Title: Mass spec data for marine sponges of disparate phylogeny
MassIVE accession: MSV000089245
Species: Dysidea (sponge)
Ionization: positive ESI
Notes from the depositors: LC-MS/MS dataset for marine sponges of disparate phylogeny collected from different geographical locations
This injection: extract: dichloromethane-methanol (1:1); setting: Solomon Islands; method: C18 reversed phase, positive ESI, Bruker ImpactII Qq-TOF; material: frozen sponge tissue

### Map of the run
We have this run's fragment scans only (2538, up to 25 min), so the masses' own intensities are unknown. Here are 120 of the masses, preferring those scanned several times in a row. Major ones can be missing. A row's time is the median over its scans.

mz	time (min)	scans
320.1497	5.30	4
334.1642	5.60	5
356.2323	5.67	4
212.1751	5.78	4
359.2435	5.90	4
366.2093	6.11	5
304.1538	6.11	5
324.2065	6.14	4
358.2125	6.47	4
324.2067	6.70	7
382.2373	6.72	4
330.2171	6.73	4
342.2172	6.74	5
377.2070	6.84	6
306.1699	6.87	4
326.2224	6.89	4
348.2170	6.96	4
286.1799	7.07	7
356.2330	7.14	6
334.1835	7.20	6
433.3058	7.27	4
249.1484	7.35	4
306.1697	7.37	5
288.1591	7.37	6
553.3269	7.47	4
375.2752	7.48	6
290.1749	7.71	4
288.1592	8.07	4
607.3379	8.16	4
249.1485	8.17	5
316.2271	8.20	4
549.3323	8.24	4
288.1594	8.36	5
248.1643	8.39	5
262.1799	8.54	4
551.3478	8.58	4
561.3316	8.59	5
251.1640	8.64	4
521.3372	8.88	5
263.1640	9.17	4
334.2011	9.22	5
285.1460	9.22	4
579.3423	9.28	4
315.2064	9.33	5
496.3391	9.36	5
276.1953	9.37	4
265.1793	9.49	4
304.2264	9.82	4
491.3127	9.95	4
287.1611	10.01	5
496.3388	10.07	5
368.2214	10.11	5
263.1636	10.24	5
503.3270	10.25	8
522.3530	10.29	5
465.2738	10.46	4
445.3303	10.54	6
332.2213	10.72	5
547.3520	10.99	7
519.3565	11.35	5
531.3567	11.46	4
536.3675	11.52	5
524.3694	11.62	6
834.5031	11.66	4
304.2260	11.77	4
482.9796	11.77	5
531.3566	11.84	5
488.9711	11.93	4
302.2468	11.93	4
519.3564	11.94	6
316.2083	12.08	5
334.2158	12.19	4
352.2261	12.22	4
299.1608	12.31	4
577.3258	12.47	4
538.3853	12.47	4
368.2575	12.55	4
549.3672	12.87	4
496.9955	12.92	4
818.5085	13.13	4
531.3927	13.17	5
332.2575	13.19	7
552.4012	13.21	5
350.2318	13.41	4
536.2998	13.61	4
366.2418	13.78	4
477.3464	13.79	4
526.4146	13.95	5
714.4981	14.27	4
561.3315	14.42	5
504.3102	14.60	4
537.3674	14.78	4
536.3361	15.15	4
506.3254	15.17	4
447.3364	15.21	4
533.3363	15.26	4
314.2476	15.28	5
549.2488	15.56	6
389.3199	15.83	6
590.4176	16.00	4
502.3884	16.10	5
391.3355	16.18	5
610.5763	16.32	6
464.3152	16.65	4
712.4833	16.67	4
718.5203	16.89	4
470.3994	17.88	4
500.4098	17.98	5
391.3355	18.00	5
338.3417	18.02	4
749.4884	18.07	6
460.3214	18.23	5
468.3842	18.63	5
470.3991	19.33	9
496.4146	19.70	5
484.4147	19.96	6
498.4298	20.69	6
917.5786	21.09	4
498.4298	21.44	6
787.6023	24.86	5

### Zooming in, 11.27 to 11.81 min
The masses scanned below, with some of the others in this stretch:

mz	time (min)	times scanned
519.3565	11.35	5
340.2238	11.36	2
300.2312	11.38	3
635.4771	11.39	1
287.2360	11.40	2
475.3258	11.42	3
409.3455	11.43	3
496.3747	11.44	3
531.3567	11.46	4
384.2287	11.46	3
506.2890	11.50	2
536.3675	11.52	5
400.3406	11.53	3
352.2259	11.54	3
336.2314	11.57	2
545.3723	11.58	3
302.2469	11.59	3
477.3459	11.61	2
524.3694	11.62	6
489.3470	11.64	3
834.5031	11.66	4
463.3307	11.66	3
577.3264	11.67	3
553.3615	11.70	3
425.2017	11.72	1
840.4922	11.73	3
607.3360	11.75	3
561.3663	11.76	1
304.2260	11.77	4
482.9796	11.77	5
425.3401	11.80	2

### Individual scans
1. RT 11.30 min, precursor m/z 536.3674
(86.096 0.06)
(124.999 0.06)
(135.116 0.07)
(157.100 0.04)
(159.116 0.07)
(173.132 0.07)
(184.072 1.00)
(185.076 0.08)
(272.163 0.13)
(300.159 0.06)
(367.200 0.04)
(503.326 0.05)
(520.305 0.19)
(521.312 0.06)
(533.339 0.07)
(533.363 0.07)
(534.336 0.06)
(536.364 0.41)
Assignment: lysophosphatidylcholine; LPC 19:1; C27H54NO7P; [M+H]+. Double-bond position and branching are not determined.
Peak assignments: m/z 86.096 C5H12N+; m/z 124.999 C2H6O4P+; m/z 157.100 C12H13+; m/z 159.116 C12H15+; m/z 173.132 C13H17+; m/z 184.072 C5H15NO4P+; m/z 272.163 C17H22NO2+; m/z 536.364 C27H55NO7P+ (precursor)

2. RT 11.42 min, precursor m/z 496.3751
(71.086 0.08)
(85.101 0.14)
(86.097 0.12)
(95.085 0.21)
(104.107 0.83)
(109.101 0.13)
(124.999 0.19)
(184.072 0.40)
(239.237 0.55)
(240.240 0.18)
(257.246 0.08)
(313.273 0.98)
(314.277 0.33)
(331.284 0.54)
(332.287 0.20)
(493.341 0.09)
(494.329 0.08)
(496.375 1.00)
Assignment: A weak lead: LPC O-17:0, C25H54NO6P, [M+H]+. Estimated probability 0.50.
Peak assignments: m/z 71.086 C5H11+; m/z 85.101 C6H13+; m/z 86.097 C5H12N+; m/z 95.085 C7H11+; m/z 104.107 C5H14NO+; m/z 109.101 C8H13+; m/z 124.999 C2H6O4P+; m/z 184.072 C5H15NO4P+; m/z 239.237 C16H31O+; m/z 313.273 C19H37O3+; m/z 496.375 C25H55NO6P+ (precursor)

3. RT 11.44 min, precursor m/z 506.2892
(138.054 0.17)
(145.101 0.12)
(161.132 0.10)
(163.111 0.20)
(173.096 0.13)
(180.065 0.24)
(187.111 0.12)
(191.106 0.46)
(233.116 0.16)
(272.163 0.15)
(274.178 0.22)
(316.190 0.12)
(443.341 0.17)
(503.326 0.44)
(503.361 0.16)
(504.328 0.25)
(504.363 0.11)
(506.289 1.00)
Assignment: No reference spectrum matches. No formula scored well. Small ions: 161.132 C12H17+, 145.101 C11H13+.

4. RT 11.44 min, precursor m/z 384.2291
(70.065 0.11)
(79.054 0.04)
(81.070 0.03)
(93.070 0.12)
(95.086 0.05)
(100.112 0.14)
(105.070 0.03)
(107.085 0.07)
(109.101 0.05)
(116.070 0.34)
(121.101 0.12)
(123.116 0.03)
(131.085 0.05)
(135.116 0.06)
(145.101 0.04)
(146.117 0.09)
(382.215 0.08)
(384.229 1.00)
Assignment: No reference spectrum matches. Candidate ion formulas, none certain: C20H35NO4P+, score 0.26. Small ions: 145.101 C11H13+, 131.085 C10H11+, 123.116 C9H15+, 116.070 C5H10NO2+, 109.101 C8H13+, 107.085 C8H11+, 105.070 C8H9+, 100.112 C6H14N+, 95.086 C7H11+, 93.070 C7H9+, 81.070 C6H9+, 79.054 C6H7+, 70.065 C4H8N+.

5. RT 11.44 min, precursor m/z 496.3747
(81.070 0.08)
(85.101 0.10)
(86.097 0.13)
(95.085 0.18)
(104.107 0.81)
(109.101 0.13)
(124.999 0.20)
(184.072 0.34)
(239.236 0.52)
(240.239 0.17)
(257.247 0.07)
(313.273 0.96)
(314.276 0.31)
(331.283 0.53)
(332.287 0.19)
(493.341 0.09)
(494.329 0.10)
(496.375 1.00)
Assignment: A weak lead: LPC O-17:0, C25H54NO6P, [M+H]+. Estimated probability 0.50.
Peak assignments: m/z 81.070 C6H9+; m/z 85.101 C6H13+; m/z 86.097 C5H12N+; m/z 95.085 C7H11+; m/z 104.107 C5H14NO+; m/z 109.101 C8H13+; m/z 124.999 C2H6O4P+; m/z 184.072 C5H15NO4P+; m/z 239.236 C16H31O+; m/z 257.247 C16H33O2+; m/z 313.273 C19H37O3+; m/z 496.375 C25H55NO6P+ (precursor)

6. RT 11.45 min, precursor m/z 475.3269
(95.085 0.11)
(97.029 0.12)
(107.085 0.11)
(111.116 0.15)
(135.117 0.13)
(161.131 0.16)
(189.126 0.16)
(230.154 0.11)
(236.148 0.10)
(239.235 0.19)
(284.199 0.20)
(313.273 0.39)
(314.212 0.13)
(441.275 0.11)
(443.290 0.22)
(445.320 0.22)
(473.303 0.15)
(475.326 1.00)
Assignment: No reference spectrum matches. No formula scored well. Small ions: 111.116 C8H15+, 107.085 C8H11+, 97.029 C5H5O2+, 95.085 C7H11+.

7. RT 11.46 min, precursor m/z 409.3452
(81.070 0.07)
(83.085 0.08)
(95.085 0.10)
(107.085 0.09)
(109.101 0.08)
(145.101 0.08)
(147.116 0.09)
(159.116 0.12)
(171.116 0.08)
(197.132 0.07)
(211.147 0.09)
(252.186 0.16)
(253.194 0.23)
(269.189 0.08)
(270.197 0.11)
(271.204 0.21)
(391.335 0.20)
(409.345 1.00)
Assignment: Composition C29H45O+; not identified further. Estimated probability 0.96. Likely class: Steroids and steroid derivatives.
Peak assignments: m/z 81.070 C6H9+; m/z 83.085 C6H11+; m/z 95.085 C7H11+; m/z 107.085 C8H11+; m/z 109.101 C8H13+; m/z 145.101 C11H13+; m/z 147.116 C11H15+; m/z 159.116 C12H15+; m/z 171.116 C13H15+; m/z 197.132 C15H17+; m/z 211.147 C16H19+; m/z 252.186 C19H24+•; m/z 253.194 C19H25+; m/z 269.189 C19H25O+; m/z 270.197 C19H26O+•; m/z 271.204 C19H27O+; m/z 391.335 C29H43+ loss of H2O; m/z 409.345 C29H45O+ (precursor)

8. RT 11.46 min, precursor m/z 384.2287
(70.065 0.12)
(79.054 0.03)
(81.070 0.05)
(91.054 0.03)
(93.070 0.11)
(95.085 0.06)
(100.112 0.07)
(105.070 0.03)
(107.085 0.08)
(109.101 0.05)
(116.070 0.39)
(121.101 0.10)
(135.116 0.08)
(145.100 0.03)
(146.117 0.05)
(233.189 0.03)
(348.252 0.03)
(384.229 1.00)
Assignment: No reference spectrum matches. Candidate ion formulas, none certain: C20H35NO4P+, score 0.44. Small ions: 116.070 C5H10NO2+, 109.101 C8H13+, 107.085 C8H11+, 105.070 C8H9+, 100.112 C6H14N+, 95.085 C7H11+, 93.070 C7H9+, 91.054 C7H7+, 81.070 C6H9+, 79.054 C6H7+, 70.065 C4H8N+.

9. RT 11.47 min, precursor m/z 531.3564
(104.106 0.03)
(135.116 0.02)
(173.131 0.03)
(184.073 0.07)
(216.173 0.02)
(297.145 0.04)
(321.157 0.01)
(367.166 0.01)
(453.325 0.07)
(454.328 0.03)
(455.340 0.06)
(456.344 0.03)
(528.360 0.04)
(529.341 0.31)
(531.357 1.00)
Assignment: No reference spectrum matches. No formula scored well. Small ions: 104.106 C5H14NO+.

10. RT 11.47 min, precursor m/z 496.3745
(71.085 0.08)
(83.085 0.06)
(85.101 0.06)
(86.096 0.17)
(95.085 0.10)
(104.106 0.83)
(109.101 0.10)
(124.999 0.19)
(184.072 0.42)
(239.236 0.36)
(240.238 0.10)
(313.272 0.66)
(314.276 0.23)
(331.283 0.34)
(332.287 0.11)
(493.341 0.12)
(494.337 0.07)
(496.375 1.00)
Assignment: A weak lead: LPC O-17:0, C25H54NO6P, [M+H]+. Estimated probability 0.50.
Peak assignments: m/z 71.085 C5H11+; m/z 83.085 C6H11+; m/z 85.101 C6H13+; m/z 86.096 C5H12N+; m/z 95.085 C7H11+; m/z 104.106 C5H14NO+; m/z 109.101 C8H13+; m/z 124.999 C2H6O4P+; m/z 184.072 C5H15NO4P+; m/z 239.236 C16H31O+; m/z 313.272 C19H37O3+; m/z 496.375 C25H55NO6P+ (precursor)

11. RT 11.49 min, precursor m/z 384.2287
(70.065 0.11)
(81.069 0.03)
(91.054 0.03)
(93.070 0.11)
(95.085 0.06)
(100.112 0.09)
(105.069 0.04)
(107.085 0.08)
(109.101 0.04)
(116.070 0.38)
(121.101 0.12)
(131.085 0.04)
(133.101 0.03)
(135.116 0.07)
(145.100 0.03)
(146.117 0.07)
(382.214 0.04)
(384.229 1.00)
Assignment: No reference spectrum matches. Candidate ion formulas, none certain: C20H35NO4P+, score 0.26. Small ions: 145.100 C11H13+, 133.101 C10H13+, 131.085 C10H11+, 116.070 C5H10NO2+, 109.101 C8H13+, 107.085 C8H11+, 105.069 C8H9+, 100.112 C6H14N+, 95.085 C7H11+, 93.070 C7H9+, 91.054 C7H7+, 81.069 C6H9+, 70.065 C4H8N+.

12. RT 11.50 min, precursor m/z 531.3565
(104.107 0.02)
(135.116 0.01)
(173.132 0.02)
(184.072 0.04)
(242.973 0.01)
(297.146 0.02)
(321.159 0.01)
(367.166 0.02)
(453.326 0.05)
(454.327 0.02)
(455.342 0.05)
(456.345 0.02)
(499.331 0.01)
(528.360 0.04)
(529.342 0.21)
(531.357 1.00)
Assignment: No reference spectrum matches. No formula scored well. Small ions: 173.132 C13H17+, 104.107 C5H14NO+.

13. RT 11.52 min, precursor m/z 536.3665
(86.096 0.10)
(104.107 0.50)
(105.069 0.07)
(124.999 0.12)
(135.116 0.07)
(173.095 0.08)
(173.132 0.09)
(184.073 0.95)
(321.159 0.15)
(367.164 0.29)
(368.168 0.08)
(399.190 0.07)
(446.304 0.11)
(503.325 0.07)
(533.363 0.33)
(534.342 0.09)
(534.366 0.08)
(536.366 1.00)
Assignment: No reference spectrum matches. No formula scored well. Small ions: 173.132 C13H17+, 105.069 C8H9+, 104.107 C5H14NO+, 86.096 C5H12N+.

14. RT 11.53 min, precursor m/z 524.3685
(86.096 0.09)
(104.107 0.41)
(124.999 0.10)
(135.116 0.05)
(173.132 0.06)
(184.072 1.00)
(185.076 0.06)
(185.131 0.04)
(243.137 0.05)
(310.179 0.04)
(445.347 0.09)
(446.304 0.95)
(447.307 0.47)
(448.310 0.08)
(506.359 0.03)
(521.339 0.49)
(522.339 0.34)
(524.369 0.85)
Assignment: [M+H]+ of LPC 18:0, C26H54NO7P (rule-based lipid annotation). The spectrum gives chain length, not branching or attachment site.
Peak assignments: m/z 86.096 C5H12N+; m/z 104.107 C5H14NO+; m/z 124.999 C2H6O4P+; m/z 173.132 C13H17+; m/z 184.072 C5H15NO4P+; m/z 243.137 C16H19O2+; m/z 446.304 C23H45NO5P+; m/z 524.369 C26H55NO7P+ (precursor)

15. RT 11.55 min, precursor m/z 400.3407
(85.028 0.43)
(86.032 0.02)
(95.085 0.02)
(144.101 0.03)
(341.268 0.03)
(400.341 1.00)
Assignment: Level 3: CAR 16:0 | C23H45NO4 | [M+H]+.
Peak assignments: m/z 85.028 C4H5O2+; m/z 144.101 C7H14NO2+; m/z 341.268 C20H37O4+ loss of C3H9N; m/z 400.341 C23H46NO4+ (precursor)

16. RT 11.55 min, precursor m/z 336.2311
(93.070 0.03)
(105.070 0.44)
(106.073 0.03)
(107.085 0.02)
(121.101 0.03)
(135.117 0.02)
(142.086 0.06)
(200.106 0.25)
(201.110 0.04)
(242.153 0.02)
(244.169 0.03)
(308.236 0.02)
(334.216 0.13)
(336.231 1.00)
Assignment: Likely formula C23H29NO ([M+H]+, ion C23H30NO+). Estimated probability 0.91.
Peak assignments: m/z 93.070 C7H9+; m/z 105.070 C8H9+; m/z 107.085 C8H11+; m/z 200.106 C13H14NO+; m/z 242.153 C16H20NO+ loss of C7H10; m/z 244.169 C16H22NO+ loss of C7H8; m/z 308.236 C22H30N+ loss of CO; m/z 336.231 C23H30NO+ (precursor)
Chance of each structure for C23H29NO [M+H]+: 0.08 C=C1CCCC2(C)CC3C(=C(C)C(=O)N3CCc3ccccc3)CC12 (in silico); 0.04 C=C1C=CCC(C)(C)C1CCC1=CCN(CCc2ccccc2)C1=O (in silico); 0.88 something else

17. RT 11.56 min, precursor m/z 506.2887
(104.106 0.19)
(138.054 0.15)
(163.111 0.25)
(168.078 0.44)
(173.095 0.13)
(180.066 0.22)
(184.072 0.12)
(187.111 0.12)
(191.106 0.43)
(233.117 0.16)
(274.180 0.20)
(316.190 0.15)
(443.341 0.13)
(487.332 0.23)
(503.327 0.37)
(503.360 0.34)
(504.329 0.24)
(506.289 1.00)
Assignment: Ion formula probably C25H45ClNO7+. This spectrum alone may not be enough to confirm it. Estimated probability 0.53.
Peak assignments: m/z 163.111 C11H15O+; m/z 168.078 C6H15ClNO2+; m/z 173.095 C12H13O+; m/z 180.066 C9H10NO3+; m/z 187.111 C13H15O+; m/z 191.106 C12H15O2+; m/z 233.117 C14H17O3+; m/z 274.180 C17H24NO2+; m/z 506.289 C25H45ClNO7+ (precursor)

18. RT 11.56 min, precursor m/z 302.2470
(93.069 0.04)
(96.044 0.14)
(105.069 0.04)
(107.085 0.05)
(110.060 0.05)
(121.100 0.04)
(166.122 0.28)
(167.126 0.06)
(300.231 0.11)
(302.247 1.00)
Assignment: Composition C20H32NO+; not identified further. Estimated probability 1.00.
Peak assignments: m/z 93.069 C7H9+; m/z 96.044 C5H6NO+; m/z 105.069 C8H9+; m/z 107.085 C8H11+; m/z 110.060 C6H8NO+; m/z 166.122 C10H16NO+; m/z 302.247 C20H32NO+ (precursor)

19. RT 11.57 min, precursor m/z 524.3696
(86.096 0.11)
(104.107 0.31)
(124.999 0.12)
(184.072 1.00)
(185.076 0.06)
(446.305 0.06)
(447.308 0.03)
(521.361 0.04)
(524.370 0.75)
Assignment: [M+H]+ of LPC 18:0, C26H54NO7P (rule-based lipid annotation).
Peak assignments: m/z 86.096 C5H12N+; m/z 104.107 C5H14NO+; m/z 124.999 C2H6O4P+; m/z 184.072 C5H15NO4P+; m/z 524.370 C26H55NO7P+ (precursor)

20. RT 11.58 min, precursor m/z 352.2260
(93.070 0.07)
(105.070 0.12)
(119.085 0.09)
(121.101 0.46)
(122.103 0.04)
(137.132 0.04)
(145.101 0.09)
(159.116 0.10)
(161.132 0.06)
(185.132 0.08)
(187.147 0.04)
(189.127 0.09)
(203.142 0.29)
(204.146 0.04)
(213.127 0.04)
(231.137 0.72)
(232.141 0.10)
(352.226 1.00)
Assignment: Composition C23H30NO2+; not identified further. Estimated probability 0.97.
Peak assignments: m/z 93.070 C7H9+; m/z 105.070 C8H9+; m/z 119.085 C9H11+; m/z 137.132 C10H17+; m/z 145.101 C11H13+; m/z 159.116 C12H15+; m/z 161.132 C12H17+; m/z 185.132 C14H17+; m/z 187.147 C14H19+; m/z 189.127 C13H17O+; m/z 203.142 C14H19O+; m/z 213.127 C15H17O+; m/z 231.137 C15H19O2+; m/z 352.226 C23H30NO2+ (precursor)

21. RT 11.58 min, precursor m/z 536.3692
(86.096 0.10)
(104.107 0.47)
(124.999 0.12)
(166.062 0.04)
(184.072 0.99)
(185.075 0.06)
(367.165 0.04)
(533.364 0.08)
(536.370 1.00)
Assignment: Lipid: LPC 19:1 (C27H54NO7P, [M+H]+).
Peak assignments: m/z 86.096 C5H12N+; m/z 104.107 C5H14NO+; m/z 124.999 C2H6O4P+; m/z 184.072 C5H15NO4P+; m/z 536.370 C27H55NO7P+ (precursor)

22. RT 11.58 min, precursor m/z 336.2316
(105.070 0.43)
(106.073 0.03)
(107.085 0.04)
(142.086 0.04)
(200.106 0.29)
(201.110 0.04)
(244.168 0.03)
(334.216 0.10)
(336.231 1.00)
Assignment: Likely formula C23H29NO ([M+H]+, ion C23H30NO+). Estimated probability 0.92.
Peak assignments: m/z 105.070 C8H9+; m/z 107.085 C8H11+; m/z 200.106 C13H14NO+; m/z 244.168 C16H22NO+ loss of C7H8; m/z 336.231 C23H30NO+ (precursor)
Chance of each structure for C23H29NO [M+H]+: 0.08 C=C1CCCC2(C)CC3C(=C(C)C(=O)N3CCc3ccccc3)CC12 (in silico); 0.04 C=C1C=CCC(C)(C)C1CCC1=CCN(CCc2ccccc2)C1=O (in silico); 0.88 something else

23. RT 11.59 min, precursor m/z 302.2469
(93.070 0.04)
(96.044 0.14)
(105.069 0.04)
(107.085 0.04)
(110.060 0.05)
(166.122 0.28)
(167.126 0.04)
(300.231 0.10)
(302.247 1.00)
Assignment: Composition C20H32NO+; not identified further. Estimated probability 1.00.
Peak assignments: m/z 93.070 C7H9+; m/z 96.044 C5H6NO+; m/z 105.069 C8H9+; m/z 107.085 C8H11+; m/z 110.060 C6H8NO+; m/z 166.122 C10H16NO+; m/z 302.247 C20H32NO+ (precursor)

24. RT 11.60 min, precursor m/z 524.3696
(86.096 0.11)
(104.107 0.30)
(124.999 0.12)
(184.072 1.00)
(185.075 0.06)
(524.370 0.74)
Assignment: lysophosphatidylcholine; LPC 18:0; C26H54NO7P; [M+H]+.
Peak assignments: m/z 86.096 C5H12N+; m/z 104.107 C5H14NO+; m/z 124.999 C2H6O4P+; m/z 184.072 C5H15NO4P+; m/z 524.370 C26H55NO7P+ (precursor)

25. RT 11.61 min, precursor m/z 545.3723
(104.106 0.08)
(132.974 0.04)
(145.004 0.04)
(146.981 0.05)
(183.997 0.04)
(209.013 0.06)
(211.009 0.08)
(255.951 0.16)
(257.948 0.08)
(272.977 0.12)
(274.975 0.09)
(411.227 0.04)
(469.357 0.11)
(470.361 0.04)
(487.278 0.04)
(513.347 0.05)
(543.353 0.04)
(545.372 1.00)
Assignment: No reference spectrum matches. No formula scored well. Neutral losses: CH4O to 513.347. Small ions: 104.106 C5H14NO+.

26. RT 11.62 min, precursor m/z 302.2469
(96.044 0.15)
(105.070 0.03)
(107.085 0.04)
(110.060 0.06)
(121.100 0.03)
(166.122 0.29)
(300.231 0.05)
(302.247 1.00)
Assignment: Composition C20H32NO+; not identified further. Estimated probability 1.00.
Peak assignments: m/z 96.044 C5H6NO+; m/z 105.070 C8H9+; m/z 107.085 C8H11+; m/z 110.060 C6H8NO+; m/z 166.122 C10H16NO+; m/z 302.247 C20H32NO+ (precursor)

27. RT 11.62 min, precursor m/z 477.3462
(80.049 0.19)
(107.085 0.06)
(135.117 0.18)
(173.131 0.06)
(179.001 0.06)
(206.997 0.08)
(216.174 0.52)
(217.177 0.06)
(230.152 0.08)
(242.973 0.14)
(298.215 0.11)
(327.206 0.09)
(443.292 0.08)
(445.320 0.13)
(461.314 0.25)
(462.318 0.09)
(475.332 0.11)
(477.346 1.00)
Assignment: Ion formula probably C31H45N2O2+. Estimated probability 0.58.
Peak assignments: m/z 80.049 C5H6N+; m/z 107.085 C8H11+; m/z 216.174 C15H22N+; m/z 298.215 C20H28NO+; m/z 327.206 C20H27N2O2+; m/z 445.320 C30H41N2O+ loss of CH4O; m/z 461.314 C30H41N2O2+ loss of CH4; m/z 477.346 C31H45N2O2+ (precursor)

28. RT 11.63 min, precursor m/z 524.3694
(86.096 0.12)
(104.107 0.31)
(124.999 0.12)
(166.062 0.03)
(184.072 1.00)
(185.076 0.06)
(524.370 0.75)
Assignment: Level 3: LPC 18:0 | C26H54NO7P | [M+H]+.
Peak assignments: m/z 86.096 C5H12N+; m/z 104.107 C5H14NO+; m/z 124.999 C2H6O4P+; m/z 184.072 C5H15NO4P+; m/z 524.370 C26H55NO7P+ (precursor)

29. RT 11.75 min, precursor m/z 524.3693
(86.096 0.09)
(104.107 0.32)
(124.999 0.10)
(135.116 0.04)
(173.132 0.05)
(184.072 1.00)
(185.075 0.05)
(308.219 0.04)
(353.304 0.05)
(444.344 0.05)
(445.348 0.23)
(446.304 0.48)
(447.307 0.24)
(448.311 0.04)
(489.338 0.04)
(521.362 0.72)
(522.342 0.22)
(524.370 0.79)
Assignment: [M+H]+ of LPC 18:0, C26H54NO7P (rule-based lipid annotation).
Peak assignments: m/z 86.096 C5H12N+; m/z 104.107 C5H14NO+; m/z 124.999 C2H6O4P+; m/z 173.132 C13H17+; m/z 184.072 C5H15NO4P+; m/z 353.304 C22H41O3+; m/z 446.304 C23H45NO5P+; m/z 524.370 C26H55NO7P+ (precursor)

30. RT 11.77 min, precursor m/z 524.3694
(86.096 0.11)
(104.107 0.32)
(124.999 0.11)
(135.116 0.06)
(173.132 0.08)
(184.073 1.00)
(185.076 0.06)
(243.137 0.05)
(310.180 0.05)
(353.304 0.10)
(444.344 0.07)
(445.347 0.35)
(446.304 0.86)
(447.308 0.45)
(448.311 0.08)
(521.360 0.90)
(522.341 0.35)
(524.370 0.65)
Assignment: lysophosphatidylcholine; LPC 18:0; C26H54NO7P; [M+H]+.
Peak assignments: m/z 86.096 C5H12N+; m/z 104.107 C5H14NO+; m/z 124.999 C2H6O4P+; m/z 173.132 C13H17+; m/z 184.073 C5H15NO4P+; m/z 243.137 C16H19O2+; m/z 353.304 C22H41O3+; m/z 446.304 C23H45NO5P+; m/z 524.370 C26H55NO7P+ (precursor)

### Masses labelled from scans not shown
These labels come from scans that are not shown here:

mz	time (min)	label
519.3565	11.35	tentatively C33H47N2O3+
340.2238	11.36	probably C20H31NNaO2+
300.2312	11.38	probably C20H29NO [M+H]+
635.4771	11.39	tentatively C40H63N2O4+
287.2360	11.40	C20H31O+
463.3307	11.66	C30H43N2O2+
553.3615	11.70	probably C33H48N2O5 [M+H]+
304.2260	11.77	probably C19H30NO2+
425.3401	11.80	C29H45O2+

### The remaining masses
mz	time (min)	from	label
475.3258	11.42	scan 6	unknown
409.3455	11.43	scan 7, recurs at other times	C29H45O+ (perhaps background, or a peak's tail)
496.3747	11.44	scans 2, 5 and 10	tentatively LPC O-17:0, C25H54NO6P [M+H]+
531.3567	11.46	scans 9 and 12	unknown
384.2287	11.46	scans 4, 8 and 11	unknown
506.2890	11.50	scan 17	tentatively C25H45ClNO7+
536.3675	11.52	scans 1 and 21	LPC 19:1, C27H54NO7P [M+H]+
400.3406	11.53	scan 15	CAR 16:0, C23H45NO4 [M+H]+
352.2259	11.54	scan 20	C23H30NO2+
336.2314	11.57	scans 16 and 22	probably C23H29NO [M+H]+
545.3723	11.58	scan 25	unknown
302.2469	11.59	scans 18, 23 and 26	C20H32NO+
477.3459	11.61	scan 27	tentatively C31H45N2O2+
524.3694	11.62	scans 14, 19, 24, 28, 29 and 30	LPC 18:0, C26H54NO7P [M+H]+
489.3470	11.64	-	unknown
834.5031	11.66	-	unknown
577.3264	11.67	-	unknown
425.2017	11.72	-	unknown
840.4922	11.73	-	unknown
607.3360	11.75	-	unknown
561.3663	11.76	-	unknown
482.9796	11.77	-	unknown